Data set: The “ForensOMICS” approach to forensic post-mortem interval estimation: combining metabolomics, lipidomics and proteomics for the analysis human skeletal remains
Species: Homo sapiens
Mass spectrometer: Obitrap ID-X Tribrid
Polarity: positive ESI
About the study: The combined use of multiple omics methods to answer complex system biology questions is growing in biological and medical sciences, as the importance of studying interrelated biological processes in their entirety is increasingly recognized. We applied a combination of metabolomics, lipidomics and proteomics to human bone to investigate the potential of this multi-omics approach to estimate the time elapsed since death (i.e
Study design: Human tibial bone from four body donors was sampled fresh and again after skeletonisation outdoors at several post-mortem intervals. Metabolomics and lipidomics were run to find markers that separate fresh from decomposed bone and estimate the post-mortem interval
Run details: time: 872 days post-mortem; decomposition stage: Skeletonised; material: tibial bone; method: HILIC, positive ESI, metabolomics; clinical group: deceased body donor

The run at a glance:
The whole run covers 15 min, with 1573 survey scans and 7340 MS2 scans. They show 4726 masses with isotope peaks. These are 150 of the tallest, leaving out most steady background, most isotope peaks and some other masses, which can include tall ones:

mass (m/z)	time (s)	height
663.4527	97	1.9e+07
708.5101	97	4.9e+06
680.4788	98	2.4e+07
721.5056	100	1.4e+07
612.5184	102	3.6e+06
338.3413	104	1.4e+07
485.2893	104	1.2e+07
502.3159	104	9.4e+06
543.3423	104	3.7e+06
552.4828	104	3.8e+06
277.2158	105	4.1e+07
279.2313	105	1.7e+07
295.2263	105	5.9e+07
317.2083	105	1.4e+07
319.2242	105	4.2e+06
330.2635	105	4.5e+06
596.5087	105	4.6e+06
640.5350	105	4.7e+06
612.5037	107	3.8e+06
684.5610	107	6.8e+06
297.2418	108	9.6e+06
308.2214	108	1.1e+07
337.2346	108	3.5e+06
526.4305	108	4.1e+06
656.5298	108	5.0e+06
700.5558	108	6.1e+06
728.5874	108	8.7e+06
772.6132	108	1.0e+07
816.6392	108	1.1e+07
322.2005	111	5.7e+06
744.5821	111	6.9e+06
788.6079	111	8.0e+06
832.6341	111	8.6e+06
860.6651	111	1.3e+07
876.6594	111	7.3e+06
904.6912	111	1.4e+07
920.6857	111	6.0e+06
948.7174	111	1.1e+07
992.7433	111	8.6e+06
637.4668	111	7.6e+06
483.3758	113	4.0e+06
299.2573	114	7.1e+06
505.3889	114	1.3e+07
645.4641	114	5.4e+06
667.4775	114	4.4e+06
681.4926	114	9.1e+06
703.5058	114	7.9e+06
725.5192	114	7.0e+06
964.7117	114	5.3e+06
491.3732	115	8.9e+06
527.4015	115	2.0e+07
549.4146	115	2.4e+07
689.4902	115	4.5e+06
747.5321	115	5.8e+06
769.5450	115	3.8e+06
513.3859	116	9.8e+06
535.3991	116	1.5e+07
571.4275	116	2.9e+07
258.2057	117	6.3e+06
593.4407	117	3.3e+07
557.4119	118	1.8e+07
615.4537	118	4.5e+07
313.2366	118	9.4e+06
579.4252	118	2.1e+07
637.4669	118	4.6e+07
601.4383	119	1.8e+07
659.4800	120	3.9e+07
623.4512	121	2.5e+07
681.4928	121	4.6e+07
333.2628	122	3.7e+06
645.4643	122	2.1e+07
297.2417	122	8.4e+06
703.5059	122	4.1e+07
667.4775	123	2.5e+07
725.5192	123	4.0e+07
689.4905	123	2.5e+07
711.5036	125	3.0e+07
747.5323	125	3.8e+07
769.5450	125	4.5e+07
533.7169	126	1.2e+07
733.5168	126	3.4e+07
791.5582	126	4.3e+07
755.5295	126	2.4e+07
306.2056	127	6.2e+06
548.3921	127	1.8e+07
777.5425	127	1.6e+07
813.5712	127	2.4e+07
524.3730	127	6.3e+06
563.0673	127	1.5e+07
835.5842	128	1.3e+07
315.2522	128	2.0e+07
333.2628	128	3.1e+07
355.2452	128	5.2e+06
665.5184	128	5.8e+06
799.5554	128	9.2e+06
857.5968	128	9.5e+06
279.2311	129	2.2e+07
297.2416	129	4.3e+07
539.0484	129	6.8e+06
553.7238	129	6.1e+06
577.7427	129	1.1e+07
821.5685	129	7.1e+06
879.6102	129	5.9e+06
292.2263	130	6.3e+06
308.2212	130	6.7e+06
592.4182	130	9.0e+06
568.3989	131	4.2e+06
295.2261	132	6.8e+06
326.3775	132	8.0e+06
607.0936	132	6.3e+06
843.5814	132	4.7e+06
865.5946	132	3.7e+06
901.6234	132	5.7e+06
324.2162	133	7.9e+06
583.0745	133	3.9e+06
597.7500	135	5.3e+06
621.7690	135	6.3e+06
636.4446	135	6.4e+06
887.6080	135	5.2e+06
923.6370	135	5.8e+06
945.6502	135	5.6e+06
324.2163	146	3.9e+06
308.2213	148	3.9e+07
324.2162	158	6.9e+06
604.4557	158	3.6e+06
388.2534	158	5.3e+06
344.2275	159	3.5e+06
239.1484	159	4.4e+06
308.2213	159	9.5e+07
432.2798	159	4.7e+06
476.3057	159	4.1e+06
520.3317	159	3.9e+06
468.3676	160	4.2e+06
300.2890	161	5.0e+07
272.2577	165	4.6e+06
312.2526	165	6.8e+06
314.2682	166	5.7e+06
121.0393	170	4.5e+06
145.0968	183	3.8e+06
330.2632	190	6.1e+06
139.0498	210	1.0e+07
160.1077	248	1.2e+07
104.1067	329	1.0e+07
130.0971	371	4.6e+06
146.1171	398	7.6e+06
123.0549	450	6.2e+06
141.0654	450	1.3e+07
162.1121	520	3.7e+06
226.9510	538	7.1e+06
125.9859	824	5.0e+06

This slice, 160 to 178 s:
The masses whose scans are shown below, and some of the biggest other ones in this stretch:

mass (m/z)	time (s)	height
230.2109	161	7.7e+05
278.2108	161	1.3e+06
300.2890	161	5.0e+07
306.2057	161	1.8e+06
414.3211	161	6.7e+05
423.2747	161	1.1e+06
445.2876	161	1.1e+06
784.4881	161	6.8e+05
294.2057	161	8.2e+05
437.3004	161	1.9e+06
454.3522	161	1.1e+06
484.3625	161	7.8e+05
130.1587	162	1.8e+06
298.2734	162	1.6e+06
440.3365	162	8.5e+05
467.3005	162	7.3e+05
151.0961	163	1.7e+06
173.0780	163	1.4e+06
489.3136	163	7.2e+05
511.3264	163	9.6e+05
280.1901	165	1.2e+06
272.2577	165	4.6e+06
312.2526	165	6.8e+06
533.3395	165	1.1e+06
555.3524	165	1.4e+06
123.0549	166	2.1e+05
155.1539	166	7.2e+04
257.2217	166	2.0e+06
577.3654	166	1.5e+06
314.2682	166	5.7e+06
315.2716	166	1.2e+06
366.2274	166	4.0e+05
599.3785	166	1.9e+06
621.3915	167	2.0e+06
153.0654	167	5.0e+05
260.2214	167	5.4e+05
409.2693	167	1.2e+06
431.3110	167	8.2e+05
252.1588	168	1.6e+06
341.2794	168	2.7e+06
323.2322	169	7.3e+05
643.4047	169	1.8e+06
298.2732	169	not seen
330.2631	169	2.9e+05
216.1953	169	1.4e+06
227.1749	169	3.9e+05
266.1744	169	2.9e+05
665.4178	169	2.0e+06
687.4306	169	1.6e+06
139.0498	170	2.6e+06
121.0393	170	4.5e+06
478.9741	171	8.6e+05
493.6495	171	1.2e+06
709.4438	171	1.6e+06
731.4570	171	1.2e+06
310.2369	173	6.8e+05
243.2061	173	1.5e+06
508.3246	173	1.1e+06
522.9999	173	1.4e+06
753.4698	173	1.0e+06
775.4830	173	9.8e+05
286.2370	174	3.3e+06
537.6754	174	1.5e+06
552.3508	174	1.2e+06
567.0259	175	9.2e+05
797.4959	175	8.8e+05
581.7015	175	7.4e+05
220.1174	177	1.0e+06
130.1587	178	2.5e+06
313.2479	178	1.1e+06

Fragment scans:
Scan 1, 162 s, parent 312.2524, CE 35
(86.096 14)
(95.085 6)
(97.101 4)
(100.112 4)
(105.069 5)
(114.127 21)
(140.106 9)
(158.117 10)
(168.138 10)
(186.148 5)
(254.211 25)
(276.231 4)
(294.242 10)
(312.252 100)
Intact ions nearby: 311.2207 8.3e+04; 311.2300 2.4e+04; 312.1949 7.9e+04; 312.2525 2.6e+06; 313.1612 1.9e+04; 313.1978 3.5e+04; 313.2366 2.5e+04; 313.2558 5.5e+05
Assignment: Assigned product ions: 294.242 C18H32NO2+, 254.211 C15H28NO2+, 168.138 C10H18NO+, 158.117 C8H16NO2+, 114.127 C7H16N+, 86.096 C5H12N+. The ion is C18H34NO3+. Confidence 0.99.

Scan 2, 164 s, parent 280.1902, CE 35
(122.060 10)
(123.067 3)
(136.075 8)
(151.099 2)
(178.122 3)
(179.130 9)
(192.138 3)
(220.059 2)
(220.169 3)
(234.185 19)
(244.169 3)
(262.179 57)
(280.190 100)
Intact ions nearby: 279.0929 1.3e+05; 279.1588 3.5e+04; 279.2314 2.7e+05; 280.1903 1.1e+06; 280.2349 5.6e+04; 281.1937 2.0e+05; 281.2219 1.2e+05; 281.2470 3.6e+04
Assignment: Likely formula C16H25NO3 ([M+H]+, ion C16H26NO3+). Confidence 0.96.

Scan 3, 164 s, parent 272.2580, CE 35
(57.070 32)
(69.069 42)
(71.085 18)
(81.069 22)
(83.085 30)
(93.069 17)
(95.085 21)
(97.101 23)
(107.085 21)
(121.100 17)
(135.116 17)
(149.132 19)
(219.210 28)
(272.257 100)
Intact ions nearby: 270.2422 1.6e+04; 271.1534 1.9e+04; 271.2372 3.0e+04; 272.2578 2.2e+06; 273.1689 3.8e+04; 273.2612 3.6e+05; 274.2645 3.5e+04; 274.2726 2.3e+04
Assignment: Assigned product ions: 219.210 C16H27+, 83.085 C6H11+, 69.069 C5H9+, 57.070 C4H9+. The ion is C16H34NO2+. Confidence 1.00. Class: Fatty Acyls.

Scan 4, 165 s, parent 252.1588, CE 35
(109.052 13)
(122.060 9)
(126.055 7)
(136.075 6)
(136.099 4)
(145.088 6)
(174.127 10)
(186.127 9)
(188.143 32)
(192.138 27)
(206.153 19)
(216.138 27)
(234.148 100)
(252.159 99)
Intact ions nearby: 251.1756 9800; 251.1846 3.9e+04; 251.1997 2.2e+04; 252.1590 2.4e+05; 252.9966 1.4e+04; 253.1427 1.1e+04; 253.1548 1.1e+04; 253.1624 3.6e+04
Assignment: Likely formula C14H21NO3 ([M+H]+, ion C14H22NO3+). Confidence 0.96.

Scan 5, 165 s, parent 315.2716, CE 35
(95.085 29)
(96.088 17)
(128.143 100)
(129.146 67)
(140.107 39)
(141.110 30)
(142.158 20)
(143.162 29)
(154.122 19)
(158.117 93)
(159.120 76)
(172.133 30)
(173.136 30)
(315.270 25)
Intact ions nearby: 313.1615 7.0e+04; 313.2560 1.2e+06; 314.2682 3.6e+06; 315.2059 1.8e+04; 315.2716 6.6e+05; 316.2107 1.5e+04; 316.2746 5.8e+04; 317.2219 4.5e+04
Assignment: The ion is C18H36NO3+. The selected precursor is its M+1 isotope peak. Confidence 0.97.

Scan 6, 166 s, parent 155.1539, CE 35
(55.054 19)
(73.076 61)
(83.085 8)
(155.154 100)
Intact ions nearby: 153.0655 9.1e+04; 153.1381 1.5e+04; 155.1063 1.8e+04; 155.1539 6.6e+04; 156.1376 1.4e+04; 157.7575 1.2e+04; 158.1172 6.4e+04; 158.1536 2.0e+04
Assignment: The ion is C9H19N2+. Confidence 0.99. Class: Organonitrogen compounds.

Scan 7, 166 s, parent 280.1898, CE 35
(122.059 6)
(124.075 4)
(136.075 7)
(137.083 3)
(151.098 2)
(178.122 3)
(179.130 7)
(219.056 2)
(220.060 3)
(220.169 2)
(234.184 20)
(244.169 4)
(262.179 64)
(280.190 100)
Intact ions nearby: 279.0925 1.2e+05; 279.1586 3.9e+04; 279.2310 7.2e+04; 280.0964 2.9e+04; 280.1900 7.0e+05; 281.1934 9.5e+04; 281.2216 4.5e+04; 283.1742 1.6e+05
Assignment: Assigned product ions: 262.179 C16H24NO2+, 234.184 C15H24NO+, 136.075 C8H10NO+, 122.059 C7H8NO+. Likely formula C16H25NO3 ([M+H]+, ion C16H26NO3+). Confidence 0.96.

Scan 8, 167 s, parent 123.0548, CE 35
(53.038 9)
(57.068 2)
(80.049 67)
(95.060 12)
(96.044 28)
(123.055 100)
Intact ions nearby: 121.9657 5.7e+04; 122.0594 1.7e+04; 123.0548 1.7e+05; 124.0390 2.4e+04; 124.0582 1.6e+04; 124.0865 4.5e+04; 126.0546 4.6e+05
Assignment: Peaks explained: 96.044 C5H6NO+, 95.060 C5H7N2+, 80.049 C5H6N+, 53.038 C4H5+. Likely Nicotinamide, NC(=O)c1cccnc1 (C6H6N2O, [M+H]+). Confidence 0.89. Class: Pyridines and derivatives.
Ranked candidates for C6H6N2O [M+H]+:
  89% Nicotinamide, NC(=O)c1cccnc1
  4% Isonicotinamide, NC(=O)c1ccncc1
  7% none of these

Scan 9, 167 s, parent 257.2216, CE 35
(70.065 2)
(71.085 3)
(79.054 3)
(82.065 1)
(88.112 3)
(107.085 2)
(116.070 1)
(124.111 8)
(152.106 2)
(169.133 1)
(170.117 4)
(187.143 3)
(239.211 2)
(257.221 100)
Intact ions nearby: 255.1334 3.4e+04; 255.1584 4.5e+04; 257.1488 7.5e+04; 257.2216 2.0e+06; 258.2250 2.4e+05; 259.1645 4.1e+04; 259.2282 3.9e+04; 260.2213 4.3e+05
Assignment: The ion is C14H29N2O2+. Confidence 0.95.

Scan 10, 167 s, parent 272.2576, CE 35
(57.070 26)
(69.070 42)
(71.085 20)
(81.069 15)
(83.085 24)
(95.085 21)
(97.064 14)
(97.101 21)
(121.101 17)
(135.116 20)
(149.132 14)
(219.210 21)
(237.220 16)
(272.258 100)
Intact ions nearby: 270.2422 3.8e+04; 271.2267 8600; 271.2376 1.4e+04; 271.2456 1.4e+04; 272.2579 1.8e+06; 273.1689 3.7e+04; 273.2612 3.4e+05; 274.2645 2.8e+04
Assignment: Assigned product ions: 69.070 C5H9+, 57.070 C4H9+. The ion is C16H34NO2+. Confidence 1.00. Class: Fatty Acyls.

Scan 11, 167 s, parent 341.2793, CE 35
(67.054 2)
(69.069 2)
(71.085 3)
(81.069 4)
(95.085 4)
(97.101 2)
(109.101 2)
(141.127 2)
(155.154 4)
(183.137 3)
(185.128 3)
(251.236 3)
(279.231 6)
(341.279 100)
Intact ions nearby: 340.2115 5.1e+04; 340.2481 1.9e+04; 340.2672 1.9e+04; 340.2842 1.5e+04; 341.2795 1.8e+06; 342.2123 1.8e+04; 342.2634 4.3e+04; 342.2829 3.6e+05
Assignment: Best ion formula, uncertain: C19H37N2O3+. A better scan would help confirm this. Confidence 0.70.

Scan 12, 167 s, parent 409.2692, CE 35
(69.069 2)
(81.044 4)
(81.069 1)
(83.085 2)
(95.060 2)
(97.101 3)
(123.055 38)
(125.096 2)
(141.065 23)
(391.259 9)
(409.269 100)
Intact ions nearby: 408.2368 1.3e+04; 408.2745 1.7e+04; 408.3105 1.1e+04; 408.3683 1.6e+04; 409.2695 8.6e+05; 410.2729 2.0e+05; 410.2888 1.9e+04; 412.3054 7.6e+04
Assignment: Fragments: 391.259 C22H35N2O4+, 141.065 C6H9N2O2+, 123.055 C6H7N2O+, 97.101 C7H13+, 95.060 C5H7N2+, 81.044 C4H5N2+. Best ion formula, uncertain: C22H37N2O5+. Confidence 0.57.

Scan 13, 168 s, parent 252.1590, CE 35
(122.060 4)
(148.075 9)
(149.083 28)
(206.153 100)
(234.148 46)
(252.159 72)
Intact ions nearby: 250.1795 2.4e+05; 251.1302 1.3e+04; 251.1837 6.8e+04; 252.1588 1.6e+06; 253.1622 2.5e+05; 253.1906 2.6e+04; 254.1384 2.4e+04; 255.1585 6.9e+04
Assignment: Likely formula C14H21NO3 ([M+H]+, ion C14H22NO3+). Confidence 0.98.

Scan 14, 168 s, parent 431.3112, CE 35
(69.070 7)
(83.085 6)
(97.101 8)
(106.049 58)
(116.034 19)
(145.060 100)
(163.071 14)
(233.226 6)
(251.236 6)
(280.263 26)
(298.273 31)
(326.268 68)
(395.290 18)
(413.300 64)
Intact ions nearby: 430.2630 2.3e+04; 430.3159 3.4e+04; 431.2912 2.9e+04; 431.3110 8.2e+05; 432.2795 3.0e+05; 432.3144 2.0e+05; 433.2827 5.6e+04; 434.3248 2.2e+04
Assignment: Likely formula C22H42N2O6 ([M+H]+, ion C22H43N2O6+). Confidence 0.99. Class: Carboxylic acids and derivatives.

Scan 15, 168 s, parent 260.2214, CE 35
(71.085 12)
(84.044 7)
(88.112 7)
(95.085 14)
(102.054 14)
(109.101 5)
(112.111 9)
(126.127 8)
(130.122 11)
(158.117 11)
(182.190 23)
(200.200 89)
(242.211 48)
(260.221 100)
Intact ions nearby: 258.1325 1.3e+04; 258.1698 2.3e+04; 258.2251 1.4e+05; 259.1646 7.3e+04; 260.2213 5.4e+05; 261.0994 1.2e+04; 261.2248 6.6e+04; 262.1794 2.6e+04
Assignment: Fragments: 242.211 C14H28NO2+, 200.200 C12H26NO+, 182.190 C12H24N+. Likely formula C14H29NO3 ([M+H]+, ion C14H30NO3+). Confidence 0.97.

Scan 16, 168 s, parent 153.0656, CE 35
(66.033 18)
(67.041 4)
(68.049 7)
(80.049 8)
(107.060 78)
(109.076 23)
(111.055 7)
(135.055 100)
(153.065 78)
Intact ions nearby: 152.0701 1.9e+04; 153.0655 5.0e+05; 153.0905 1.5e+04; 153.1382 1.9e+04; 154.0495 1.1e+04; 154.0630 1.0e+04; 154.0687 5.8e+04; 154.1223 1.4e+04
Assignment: Fragments: 135.055 C7H7N2O+, 109.076 C6H9N2+, 107.060 C6H7N2+, 66.033 C4H4N+. Likely formula C7H8N2O2 ([M+H]+, ion C7H9N2O2+). Confidence 0.98. Class: Azoles.
Ranked candidates for C7H8N2O2 [M+H]+:
  12% 3-(1-methylimidazol-4-yl)prop-2-enoic acid, Cn1cnc(C=CC(=O)O)c1
  5% 3-(2-methyl-1H-imidazol-5-yl)prop-2-enoic acid, Cc1ncc(C=CC(=O)O)[nH]1
  83% none of these

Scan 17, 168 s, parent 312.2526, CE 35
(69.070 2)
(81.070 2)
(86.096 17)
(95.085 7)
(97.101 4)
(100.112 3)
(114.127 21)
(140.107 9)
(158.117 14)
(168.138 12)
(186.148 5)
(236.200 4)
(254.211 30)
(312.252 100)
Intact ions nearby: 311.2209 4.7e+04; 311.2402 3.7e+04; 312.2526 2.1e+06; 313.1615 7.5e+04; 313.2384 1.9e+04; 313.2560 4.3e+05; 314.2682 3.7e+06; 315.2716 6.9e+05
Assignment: The ion is C18H34NO3+. Confidence 0.99.

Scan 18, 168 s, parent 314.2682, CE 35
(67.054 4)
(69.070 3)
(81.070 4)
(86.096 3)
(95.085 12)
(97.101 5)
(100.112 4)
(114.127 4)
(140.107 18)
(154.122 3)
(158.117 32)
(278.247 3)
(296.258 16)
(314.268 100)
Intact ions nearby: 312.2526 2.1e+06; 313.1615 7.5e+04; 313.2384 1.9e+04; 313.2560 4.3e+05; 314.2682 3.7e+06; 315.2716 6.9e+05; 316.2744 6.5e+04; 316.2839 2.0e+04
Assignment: The ion is C18H36NO3+. Confidence 0.99.

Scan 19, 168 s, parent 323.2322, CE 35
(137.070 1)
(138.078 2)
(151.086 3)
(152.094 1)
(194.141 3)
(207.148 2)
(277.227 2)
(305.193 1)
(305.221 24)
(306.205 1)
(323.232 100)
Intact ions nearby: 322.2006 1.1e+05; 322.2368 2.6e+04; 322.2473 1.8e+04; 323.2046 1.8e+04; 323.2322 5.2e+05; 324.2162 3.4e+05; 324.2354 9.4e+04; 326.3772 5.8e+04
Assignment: Assigned ions: 305.221 C18H29N2O2+, 151.086 C8H11N2O+. The ion is C18H31N2O3+. Confidence 1.00.

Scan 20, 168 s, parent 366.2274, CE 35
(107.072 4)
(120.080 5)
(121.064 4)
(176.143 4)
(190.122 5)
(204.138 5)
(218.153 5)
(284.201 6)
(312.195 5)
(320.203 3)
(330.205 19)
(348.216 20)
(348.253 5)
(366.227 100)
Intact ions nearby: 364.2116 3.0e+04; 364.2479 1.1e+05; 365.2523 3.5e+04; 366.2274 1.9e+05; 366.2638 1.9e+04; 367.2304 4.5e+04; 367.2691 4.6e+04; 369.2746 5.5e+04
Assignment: Fragments: 348.216 C20H30NO4+, 330.205 C20H28NO3+, 284.201 C19H26NO+. Best ion formula, uncertain: C20H32NO5+. Confidence 0.84.

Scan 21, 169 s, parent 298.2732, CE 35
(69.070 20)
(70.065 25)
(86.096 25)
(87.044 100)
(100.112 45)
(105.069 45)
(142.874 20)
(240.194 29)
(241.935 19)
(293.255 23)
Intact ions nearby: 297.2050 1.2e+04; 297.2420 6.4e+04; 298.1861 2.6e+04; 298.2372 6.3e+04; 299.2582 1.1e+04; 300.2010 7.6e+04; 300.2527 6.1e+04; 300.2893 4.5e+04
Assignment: The ion is C18H36NO2+. Confidence 0.97.

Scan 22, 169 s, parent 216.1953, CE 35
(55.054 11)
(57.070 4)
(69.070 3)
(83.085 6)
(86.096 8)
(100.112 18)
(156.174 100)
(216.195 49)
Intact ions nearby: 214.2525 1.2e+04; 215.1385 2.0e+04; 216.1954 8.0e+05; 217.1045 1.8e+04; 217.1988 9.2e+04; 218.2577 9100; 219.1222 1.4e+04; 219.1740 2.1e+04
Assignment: The ion is C12H26NO2+. Confidence 1.00. Class: Carboxylic acids and derivatives.

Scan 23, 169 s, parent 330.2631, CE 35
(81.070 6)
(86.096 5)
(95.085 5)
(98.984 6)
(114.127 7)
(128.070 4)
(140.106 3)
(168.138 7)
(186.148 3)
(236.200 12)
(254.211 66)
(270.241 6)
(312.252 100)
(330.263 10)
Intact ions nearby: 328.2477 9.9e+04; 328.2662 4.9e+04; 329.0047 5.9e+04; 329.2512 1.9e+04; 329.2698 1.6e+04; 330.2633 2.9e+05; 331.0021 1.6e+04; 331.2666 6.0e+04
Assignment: Likely formula C18H35NO4 ([M+H]+, ion C18H36NO4+). Confidence 0.74.

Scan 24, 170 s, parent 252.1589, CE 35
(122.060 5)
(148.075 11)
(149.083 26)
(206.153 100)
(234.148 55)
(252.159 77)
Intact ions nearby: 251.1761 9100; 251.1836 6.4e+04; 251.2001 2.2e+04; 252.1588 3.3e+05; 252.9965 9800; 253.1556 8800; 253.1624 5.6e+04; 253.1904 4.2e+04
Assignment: Likely formula C14H21NO3 ([M+H]+, ion C14H22NO3+). Confidence 0.98.

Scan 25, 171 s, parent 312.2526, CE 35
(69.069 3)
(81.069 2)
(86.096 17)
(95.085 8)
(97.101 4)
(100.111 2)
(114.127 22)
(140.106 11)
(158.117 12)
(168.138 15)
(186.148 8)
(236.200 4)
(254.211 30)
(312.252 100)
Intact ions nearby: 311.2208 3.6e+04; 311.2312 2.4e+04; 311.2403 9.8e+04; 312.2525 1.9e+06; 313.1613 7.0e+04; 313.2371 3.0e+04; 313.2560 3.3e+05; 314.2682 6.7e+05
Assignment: The ion is C18H34NO3+. May be an in-source fragment. Confidence 0.99.

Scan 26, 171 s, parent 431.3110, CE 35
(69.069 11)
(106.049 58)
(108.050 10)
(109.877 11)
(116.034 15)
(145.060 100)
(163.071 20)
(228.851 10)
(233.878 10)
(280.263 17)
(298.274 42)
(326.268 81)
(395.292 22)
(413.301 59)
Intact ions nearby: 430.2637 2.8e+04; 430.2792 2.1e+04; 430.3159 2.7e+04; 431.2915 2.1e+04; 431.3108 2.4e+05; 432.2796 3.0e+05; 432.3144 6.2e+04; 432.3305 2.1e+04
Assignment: Fragments: 413.301 C22H41N2O5+, 326.268 C19H36NO3+, 298.274 C18H36NO2+, 163.071 C5H11N2O4+, 145.060 C5H9N2O3+, 106.049 C3H8NO3+. Likely formula C22H42N2O6 ([M+H]+, ion C22H43N2O6+). Confidence 0.96.

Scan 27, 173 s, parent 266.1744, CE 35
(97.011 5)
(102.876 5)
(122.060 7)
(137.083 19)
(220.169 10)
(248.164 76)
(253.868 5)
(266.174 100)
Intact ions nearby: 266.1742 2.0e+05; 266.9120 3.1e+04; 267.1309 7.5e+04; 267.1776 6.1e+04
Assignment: The ion is C15H24NO3+. Confidence 0.99.

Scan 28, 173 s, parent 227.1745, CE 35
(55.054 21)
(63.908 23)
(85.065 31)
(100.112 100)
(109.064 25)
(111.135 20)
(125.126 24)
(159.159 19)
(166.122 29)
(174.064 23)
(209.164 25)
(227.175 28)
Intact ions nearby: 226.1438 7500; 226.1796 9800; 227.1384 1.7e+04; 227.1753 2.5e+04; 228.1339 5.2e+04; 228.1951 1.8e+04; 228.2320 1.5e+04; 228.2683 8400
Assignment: Best ion formula, uncertain: C12H23N2O2+. Confidence 0.74.

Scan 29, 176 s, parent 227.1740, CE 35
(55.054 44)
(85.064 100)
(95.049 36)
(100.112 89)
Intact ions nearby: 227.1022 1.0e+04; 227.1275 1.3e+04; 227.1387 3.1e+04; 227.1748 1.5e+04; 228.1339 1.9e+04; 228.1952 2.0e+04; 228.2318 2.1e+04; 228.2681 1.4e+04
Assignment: The ion is C12H23N2O2+. A better scan would help confirm this. Confidence 0.91. The spectrum may be mixed.
Ranked candidates for C12H22N2O2 [M+H]+:
  11% 1,8-diazacyclotetradecane-2,7-dione, O=C1CCCCC(=O)NCCCCCCN1
  4% CCC(CC)C(N)C1C=C(C(=O)O)CC1N
  85% none of these

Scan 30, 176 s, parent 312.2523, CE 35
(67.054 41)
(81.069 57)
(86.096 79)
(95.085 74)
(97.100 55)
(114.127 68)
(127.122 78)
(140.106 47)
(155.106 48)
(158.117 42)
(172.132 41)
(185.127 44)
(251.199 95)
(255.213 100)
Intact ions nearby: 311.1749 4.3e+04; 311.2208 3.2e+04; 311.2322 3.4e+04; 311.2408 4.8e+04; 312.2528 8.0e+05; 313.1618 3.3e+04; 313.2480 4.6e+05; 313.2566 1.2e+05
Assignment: Peaks explained: 251.199 C16H27O2+, 114.127 C7H16N+, 95.085 C7H11+, 86.096 C5H12N+. Best ion formula, uncertain: C18H34NO3+. May be an in-source fragment. Confidence 0.63.

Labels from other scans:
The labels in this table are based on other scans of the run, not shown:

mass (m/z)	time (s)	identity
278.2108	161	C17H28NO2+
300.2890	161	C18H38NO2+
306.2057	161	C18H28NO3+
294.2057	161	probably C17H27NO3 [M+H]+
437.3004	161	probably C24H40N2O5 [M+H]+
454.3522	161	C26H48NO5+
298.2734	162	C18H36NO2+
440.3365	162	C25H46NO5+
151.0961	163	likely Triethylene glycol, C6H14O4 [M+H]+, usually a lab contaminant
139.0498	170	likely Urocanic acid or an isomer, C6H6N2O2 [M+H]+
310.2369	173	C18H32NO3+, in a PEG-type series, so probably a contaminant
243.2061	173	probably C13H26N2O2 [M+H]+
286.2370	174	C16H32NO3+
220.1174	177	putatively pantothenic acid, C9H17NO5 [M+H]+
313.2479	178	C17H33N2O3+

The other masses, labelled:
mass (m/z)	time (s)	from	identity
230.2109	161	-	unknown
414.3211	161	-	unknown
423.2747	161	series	likely an ethoxylated polymer, one of a series 44.026 Da apart in neutral mass
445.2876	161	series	likely an ethoxylated polymer, one of a series 44.026 Da apart in neutral mass
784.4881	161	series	likely an ethoxylated polymer, one of a series 44.026 Da apart in neutral mass
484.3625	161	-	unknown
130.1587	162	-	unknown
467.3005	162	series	likely an ethoxylated polymer, one of a series 44.026 Da apart in neutral mass
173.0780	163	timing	probably [M+Na]+ of the molecule that gives 151.0961 (likely Triethylene glycol), usually a lab contaminant
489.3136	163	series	likely an ethoxylated polymer, one of a series 44.026 Da apart in neutral mass
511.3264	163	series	likely an ethoxylated polymer, one of a series 44.026 Da apart in neutral mass
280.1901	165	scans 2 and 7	probably C16H25NO3 [M+H]+, in a PEG-type series, so probably a contaminant
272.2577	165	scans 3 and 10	C16H34NO2+
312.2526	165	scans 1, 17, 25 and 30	C18H34NO3+
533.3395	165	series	likely an ethoxylated polymer, one of a series 44.026 Da apart in neutral mass
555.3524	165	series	likely an ethoxylated polymer, one of a series 44.026 Da apart in neutral mass
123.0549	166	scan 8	likely Nicotinamide, C6H6N2O [M+H]+
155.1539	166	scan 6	C9H19N2+
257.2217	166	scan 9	C14H29N2O2+
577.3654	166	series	likely an ethoxylated polymer, one of a series 44.026 Da apart in neutral mass
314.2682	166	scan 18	C18H36NO3+
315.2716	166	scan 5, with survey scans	probably an isotope peak of 314.2682
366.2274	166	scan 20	tentatively C20H32NO5+
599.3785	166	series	likely an ethoxylated polymer, one of a series 44.026 Da apart in neutral mass
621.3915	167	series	likely an ethoxylated polymer, one of a series 44.026 Da apart in neutral mass
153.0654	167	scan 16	probably C7H8N2O2 [M+H]+
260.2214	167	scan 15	probably C14H29NO3 [M+H]+
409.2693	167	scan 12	tentatively C22H37N2O5+
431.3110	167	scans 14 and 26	probably C22H42N2O6 [M+H]+
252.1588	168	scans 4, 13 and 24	probably C14H21NO3 [M+H]+
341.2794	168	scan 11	tentatively C19H37N2O3+
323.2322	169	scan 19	C18H31N2O3+
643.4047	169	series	likely an ethoxylated polymer, one of a series 44.026 Da apart in neutral mass
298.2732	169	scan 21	C18H36NO2+ (not in the survey scan, so doubtful)
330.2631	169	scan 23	probably C18H35NO4 [M+H]+
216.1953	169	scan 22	C12H26NO2+
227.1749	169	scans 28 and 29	tentatively C12H23N2O2+
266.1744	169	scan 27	C15H24NO3+
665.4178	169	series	likely an ethoxylated polymer, one of a series 44.026 Da apart in neutral mass
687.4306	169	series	likely an ethoxylated polymer, one of a series 44.026 Da apart in neutral mass
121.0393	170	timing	probably [M+H-H2O]+ of the molecule that gives 139.0498 (likely Urocanic acid or an isomer)
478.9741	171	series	likely an ethoxylated polymer, one of a series 44.026 Da apart in neutral mass
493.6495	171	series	likely an ethoxylated polymer, one of a series 44.026 Da apart in neutral mass
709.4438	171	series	likely an ethoxylated polymer, one of a series 44.026 Da apart in neutral mass
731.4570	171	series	likely an ethoxylated polymer, one of a series 44.026 Da apart in neutral mass
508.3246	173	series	likely an ethoxylated polymer, one of a series 44.026 Da apart in neutral mass
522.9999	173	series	likely an ethoxylated polymer, one of a series 44.026 Da apart in neutral mass
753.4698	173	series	likely an ethoxylated polymer, one of a series 44.026 Da apart in neutral mass
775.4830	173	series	likely an ethoxylated polymer, one of a series 44.026 Da apart in neutral mass
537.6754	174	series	likely an ethoxylated polymer, one of a series 44.026 Da apart in neutral mass
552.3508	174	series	likely an ethoxylated polymer, one of a series 44.026 Da apart in neutral mass
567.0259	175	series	likely an ethoxylated polymer, one of a series 44.026 Da apart in neutral mass
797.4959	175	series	likely an ethoxylated polymer, one of a series 44.026 Da apart in neutral mass
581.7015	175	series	likely an ethoxylated polymer, one of a series 44.026 Da apart in neutral mass
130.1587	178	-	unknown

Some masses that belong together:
- At 163 s, 2 masses probably come from one molecule, likely Triethylene glycol (C6H14O4), usually a lab contaminant: 151.0961 [M+H]+ and 173.0780 [M+Na]+.
- At 170 s, 2 masses probably come from one molecule, likely Urocanic acid or an isomer (C6H6N2O2): 139.0498 [M+H]+ and 121.0393 [M+H-H2O]+.